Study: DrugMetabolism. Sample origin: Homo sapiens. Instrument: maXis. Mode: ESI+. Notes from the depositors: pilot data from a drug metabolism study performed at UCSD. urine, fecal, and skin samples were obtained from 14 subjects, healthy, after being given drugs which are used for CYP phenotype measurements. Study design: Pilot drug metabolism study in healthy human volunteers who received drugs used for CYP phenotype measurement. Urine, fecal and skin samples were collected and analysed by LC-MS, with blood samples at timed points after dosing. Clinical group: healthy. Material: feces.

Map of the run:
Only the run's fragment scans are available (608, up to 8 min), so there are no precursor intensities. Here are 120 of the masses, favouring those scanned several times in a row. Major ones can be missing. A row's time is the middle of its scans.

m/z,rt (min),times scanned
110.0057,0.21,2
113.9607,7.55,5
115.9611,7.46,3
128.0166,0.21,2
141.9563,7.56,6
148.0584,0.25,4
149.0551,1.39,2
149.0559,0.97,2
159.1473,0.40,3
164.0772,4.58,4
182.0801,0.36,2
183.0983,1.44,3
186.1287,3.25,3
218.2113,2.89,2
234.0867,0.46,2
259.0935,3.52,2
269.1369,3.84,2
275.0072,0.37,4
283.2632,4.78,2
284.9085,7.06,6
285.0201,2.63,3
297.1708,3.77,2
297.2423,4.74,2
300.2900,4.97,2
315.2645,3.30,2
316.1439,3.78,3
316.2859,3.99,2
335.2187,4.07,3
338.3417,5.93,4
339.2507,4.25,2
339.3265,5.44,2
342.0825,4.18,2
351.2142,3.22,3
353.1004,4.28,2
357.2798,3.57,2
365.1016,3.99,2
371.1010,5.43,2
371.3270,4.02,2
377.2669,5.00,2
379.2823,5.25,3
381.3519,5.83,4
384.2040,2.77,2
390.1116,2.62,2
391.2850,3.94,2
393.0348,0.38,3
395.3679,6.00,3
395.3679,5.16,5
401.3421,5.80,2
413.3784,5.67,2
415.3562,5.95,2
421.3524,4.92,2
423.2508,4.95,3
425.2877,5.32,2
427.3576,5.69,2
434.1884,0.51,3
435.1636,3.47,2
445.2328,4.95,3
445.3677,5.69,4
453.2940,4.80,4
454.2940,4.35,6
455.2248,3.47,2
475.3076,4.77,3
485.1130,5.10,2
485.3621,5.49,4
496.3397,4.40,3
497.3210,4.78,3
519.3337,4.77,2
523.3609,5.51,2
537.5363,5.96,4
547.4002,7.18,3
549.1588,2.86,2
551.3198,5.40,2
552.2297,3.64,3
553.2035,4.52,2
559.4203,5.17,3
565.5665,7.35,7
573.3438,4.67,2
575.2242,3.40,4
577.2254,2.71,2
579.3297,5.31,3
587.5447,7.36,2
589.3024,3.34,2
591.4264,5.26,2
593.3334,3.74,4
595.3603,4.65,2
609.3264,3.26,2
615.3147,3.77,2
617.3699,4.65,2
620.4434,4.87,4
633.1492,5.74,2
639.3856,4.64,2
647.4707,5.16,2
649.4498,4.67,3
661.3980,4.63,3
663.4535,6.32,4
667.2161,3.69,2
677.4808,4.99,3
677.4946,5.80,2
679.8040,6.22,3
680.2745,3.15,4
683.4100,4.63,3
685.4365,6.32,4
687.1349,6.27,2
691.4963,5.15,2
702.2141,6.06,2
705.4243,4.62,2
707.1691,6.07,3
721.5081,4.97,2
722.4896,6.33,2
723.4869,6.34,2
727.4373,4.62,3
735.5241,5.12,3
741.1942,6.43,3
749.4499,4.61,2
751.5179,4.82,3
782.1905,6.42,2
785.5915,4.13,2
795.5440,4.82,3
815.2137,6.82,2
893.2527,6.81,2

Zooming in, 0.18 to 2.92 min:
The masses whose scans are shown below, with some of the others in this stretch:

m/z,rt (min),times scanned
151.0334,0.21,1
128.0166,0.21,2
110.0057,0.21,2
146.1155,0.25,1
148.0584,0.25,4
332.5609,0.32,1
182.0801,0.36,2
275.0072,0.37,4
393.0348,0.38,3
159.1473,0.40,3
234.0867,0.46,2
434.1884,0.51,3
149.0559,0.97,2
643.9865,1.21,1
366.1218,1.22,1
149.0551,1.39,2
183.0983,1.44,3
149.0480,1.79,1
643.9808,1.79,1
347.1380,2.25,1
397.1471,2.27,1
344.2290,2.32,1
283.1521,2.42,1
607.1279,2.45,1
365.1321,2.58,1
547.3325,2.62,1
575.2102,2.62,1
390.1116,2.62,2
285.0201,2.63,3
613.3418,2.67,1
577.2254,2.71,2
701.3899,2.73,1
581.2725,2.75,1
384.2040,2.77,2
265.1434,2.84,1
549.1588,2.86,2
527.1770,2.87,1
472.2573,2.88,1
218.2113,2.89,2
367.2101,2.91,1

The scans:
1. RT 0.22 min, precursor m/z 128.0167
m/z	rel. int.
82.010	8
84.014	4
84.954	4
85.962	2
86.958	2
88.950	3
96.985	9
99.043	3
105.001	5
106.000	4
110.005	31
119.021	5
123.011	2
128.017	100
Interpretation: C5H6NOS+; most likely C5H5NOS as [M+H]+. No structure assigned.

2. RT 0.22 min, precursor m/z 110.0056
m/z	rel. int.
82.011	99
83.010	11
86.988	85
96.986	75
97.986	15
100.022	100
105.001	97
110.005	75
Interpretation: Comes out with scan 1, and the two masses fit one molecule, C5H5NOS, as [M+H]+ there and [M+H-H2O]+ here. So this ion is probably C5H4NS+.

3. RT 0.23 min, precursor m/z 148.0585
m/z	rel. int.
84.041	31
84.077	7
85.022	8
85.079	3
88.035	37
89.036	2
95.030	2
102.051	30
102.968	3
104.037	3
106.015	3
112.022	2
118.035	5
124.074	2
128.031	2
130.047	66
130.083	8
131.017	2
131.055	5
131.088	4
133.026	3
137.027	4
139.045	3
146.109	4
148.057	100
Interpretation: Best ion formula, uncertain: C3H11NNaO4+. Another ion of the same compound would help confirm this. Confidence 0.73.
Peaks: 148.057: precursor; 130.047: C3H9NNaO3+ (loss of H2O); 84.041: C2H7NNaO+ (loss of CH2O2 + H2O)

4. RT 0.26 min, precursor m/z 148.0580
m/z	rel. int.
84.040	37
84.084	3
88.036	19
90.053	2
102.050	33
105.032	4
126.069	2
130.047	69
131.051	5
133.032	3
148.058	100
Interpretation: Best ion formula, uncertain: C3H11NNaO4+. Another ion of the same compound would help confirm this.

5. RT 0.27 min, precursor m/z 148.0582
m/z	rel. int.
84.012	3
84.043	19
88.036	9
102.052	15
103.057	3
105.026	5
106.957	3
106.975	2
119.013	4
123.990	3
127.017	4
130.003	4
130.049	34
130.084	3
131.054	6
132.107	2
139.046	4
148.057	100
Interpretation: Best ion formula, uncertain: C3H11NNaO4+. Another ion of the same compound would help confirm this.

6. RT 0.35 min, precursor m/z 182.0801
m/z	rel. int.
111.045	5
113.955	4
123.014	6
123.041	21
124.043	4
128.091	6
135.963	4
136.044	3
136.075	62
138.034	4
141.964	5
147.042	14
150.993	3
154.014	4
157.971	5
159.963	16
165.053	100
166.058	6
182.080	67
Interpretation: Tyrosine, NC(Cc1ccc(O)cc1)C(=O)O; C9H11NO3, [M+H]+. No standard was run. Confidence 0.91. Likely class: Carboxylic acids and derivatives. A better scan would help confirm this.
Candidates for C9H11NO3 [M+H]+, with the chance of each: Tyrosine, NC(Cc1ccc(O)cc1)C(=O)O (0.91); other (0.09)
Peaks: 182.080: precursor; 165.053: C9H9O3+ (loss of NH3); 147.042: C9H7O2+ (loss of H2O + NH3); 136.075: C8H10NO+ tyrosine immonium; 111.045: C6H7O2+ (loss of C3H5NO)

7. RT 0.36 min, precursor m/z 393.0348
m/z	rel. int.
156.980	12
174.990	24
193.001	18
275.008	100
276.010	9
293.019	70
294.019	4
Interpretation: Reads as metal adduct ion. Confidence 0.52.

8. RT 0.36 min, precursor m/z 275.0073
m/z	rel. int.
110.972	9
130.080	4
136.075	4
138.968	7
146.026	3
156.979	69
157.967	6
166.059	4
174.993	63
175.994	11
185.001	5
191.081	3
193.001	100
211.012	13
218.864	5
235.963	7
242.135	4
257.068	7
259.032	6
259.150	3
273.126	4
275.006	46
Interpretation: Reads as metal adduct ion. A better scan would help confirm this. Confidence 0.71.

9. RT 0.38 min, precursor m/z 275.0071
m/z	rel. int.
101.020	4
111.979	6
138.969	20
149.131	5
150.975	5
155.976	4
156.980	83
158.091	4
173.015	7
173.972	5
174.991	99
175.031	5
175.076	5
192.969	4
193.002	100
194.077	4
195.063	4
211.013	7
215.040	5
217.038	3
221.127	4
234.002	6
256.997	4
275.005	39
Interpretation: Reads as metal adduct ion. Confidence 0.73.

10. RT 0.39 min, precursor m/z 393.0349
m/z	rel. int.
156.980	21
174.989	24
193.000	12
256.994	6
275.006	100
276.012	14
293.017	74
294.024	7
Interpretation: Reads as metal adduct ion. Confidence 0.52.

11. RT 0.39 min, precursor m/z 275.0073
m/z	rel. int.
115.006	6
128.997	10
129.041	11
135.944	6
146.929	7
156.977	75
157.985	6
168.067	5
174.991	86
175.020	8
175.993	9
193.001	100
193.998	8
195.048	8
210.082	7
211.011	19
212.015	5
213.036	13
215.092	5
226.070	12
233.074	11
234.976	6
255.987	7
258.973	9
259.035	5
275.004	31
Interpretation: Reads as metal adduct ion. A better scan would help confirm this. Confidence 0.71.

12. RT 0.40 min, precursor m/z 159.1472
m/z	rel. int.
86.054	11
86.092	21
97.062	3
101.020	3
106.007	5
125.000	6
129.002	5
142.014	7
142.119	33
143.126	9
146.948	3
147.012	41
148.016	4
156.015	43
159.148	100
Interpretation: Best ion formula, uncertain: C8H19N2O+. A better scan would help confirm this.

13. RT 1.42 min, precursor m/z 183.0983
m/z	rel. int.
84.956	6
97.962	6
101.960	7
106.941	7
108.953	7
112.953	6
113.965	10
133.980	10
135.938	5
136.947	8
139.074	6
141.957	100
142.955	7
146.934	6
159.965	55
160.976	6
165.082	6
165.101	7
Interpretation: Reads as inorganic or metal-containing ion. Confidence 0.80.

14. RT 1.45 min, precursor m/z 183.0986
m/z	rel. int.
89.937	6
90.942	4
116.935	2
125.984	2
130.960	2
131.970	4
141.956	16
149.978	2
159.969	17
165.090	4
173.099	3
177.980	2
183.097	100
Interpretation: Reads as inorganic or metal-containing ion. Confidence 0.80.

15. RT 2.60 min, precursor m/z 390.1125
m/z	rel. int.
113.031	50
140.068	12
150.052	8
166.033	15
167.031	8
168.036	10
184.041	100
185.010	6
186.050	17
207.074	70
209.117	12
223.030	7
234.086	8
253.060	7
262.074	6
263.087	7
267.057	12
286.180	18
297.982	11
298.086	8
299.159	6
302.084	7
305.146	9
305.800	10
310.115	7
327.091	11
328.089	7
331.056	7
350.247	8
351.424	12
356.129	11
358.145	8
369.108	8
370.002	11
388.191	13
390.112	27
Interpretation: Tentatively cefprozil, CC=CC1=C(C(=O)O)N2C(=O)C(NC(=O)C(N)c3ccc(O)cc3)C2SC1 or a related isomer (C18H19N3O5S, [M+H]+). Confidence 0.58. Likely class: Lactams.
Peaks: 390.112: precursor; 328.089: C16H14N3O5+ (loss of C2H6S); 310.115: C17H16N3O3+ (loss of CH4O2S); 302.084: C16H16NO3S+ (loss of C2H4N2O2); 267.057: C15H11N2OS+; 262.074: C10H16NO5S+; 253.060: C14H9N2O3+; 234.086: C11H12N3O3+; 209.117: C12H17O3+; 207.074: C10H11N2O3+; 186.050: C6H8N3O4+; 184.041: C8H10NO2S+; 166.033: C8H8NOS+; 140.068: C7H10NO2+

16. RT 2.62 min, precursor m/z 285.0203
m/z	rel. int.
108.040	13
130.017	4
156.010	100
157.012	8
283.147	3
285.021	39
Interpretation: [M+H]+ of C10H9ClN4O2S, probably Sulfachloropyridazine, Nc1ccc(S(=O)(=O)Nc2ccc(Cl)nn2)cc1. Confidence 0.88. Likely class: Benzene and substituted derivatives.
Candidates for C10H9ClN4O2S [M+H]+, with the chance of each: Sulfachloropyridazine, Nc1ccc(S(=O)(=O)Nc2ccc(Cl)nn2)cc1 (0.88); Sulfaclozine, Nc1ccc(S(=O)(=O)Nc2cncc(Cl)n2)cc1 (0.04); other (0.08)
Peaks: 285.021: precursor; 156.010: C6H6NO2S+ (piece *S(=O)(=O)c1ccc(N)cc1)

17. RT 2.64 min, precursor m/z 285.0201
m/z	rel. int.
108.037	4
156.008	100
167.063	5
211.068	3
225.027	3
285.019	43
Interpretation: Tentatively Sulfaclozine, Nc1ccc(S(=O)(=O)Nc2cncc(Cl)n2)cc1 (C10H9ClN4O2S, [M+H]+). Confidence 0.58. Likely class: Benzene and substituted derivatives.
Candidates for C10H9ClN4O2S [M+H]+, with the chance of each: Sulfaclozine, Nc1ccc(S(=O)(=O)Nc2cncc(Cl)n2)cc1 (0.58); Sulfachloropyridazine, Nc1ccc(S(=O)(=O)Nc2ccc(Cl)nn2)cc1 (0.32); sulfachlorpyrazine, Nc1ccc(S(=O)(=O)Nc2cnc(Cl)cn2)cc1 (0.04); other (0.06)

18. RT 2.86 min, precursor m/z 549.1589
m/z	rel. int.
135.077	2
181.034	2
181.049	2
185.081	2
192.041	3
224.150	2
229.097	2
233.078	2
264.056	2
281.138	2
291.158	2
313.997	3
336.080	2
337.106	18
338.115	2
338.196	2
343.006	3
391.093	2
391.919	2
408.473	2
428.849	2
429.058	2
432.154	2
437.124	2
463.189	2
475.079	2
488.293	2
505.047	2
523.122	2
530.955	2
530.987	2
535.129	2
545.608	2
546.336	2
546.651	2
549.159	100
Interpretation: C24H30NaO13+; most likely C24H30O13 as [M+Na]+. No structure assigned. Another ion of the same compound would help confirm this. Confidence 0.73.
Peaks: 549.159: precursor; 475.079: C20H20NaO12+ (loss of C4H10O); 429.058: C15H18NaO13+; 343.006: C14H8NaO9+; 185.081: C9H13O4+; 181.049: C9H9O4+; 181.034: C5H9O7+; 135.077: C7H12NaO+

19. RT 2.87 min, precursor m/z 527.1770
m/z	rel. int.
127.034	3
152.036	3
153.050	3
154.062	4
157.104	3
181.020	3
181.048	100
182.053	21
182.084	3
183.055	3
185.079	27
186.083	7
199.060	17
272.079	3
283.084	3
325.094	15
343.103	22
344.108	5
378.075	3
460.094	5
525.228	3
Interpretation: Elutes with scan 18, and the two masses fit one molecule, C24H30O13, as [M+Na]+ there and [M+H]+ here. Tentatively COc1cc(C(=O)OCC2OC(Oc3cc(OC)c(OC)c(OC)c3)C(O)C(O)C2O)cc(OC)c1O or a related isomer (C24H30O13, [M+H]+). Confidence 0.52. Likely class: Tannins.
Candidates for C24H30O13 [M+H]+, with the chance of each: COc1cc(C(=O)OCC2OC(Oc3cc(OC)c(OC)c(OC)c3)C(O)C(O)C2O)cc(OC)c1O (0.12); COc1cc(OC)c(OC2OC(COC(=O)c3cc(OC)c(O)c(OC)c3)C(O)C(O)C2O)c(OC)c1 (in silico) (0.04); other (0.84)
Peaks: 343.103: C15H19O9+; 199.060: C9H11O5+; 185.079: C9H13O4+; 181.048: C9H9O4+

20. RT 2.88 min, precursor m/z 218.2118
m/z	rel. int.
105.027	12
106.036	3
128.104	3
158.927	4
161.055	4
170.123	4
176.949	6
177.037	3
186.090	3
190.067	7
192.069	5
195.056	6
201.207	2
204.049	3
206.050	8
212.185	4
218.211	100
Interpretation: Best ion formula, uncertain: C12H28NO2+. A better scan would help confirm this.

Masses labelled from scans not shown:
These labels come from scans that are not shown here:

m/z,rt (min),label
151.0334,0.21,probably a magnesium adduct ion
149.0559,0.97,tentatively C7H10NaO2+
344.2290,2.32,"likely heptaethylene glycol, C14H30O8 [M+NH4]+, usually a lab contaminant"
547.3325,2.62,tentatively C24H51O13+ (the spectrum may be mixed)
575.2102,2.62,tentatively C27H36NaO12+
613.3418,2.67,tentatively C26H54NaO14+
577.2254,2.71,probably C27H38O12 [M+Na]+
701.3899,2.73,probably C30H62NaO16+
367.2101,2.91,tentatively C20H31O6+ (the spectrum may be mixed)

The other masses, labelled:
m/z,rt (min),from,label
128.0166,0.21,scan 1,probably C5H5NOS [M+H]+
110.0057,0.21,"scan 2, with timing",probably [M+H-H2O]+ of the molecule that gives 128.0166 (C5H5NOS)
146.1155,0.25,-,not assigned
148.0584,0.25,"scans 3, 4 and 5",tentatively C3H11NNaO4+
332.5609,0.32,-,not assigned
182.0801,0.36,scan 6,"likely Tyrosine, C9H11NO3 [M+H]+"
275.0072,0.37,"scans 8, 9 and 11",probably a metal adduct ion
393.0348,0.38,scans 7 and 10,probably a metal adduct ion
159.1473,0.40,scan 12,tentatively C8H19N2O+
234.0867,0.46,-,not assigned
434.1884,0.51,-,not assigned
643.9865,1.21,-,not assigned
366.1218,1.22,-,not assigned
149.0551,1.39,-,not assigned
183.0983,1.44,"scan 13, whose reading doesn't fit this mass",not assigned
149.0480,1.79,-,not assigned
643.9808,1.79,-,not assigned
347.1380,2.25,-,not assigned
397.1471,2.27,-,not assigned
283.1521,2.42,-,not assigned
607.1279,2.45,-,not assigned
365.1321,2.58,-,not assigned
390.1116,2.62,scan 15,"tentatively cefprozil or an isomer, C18H19N3O5S [M+H]+"
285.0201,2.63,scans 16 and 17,"likely Sulfachloropyridazine, C10H9ClN4O2S [M+H]+, often an added standard"
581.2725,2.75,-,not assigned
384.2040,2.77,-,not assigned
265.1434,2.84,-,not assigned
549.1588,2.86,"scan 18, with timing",probably [M+Na]+ of the molecule that gives 527.1770 (C24H30O13)
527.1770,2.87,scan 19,"tentatively COc1cc(C(=O)OCC2OC(Oc3cc(OC)c(OC)c(OC)c3)C(O)C(O)C2O)cc(OC)c1O or an isomer, C24H30O13 [M+H]+"
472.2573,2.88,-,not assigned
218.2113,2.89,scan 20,tentatively C12H28NO2+

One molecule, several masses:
- At 0.21 min, 2 masses probably come from one molecule, C5H5NOS: 128.0166 [M+H]+ and 110.0057 [M+H-H2O]+.
- At 2.87 min, 2 masses probably come from one molecule, tentatively COc1cc(C(=O)OCC2OC(Oc3cc(OC)c(OC)c(OC)c3)C(O)C(O)C2O)cc(OC)c1O or an isomer (C24H30O13): 527.1770 [M+H]+ and 549.1588 [M+Na]+.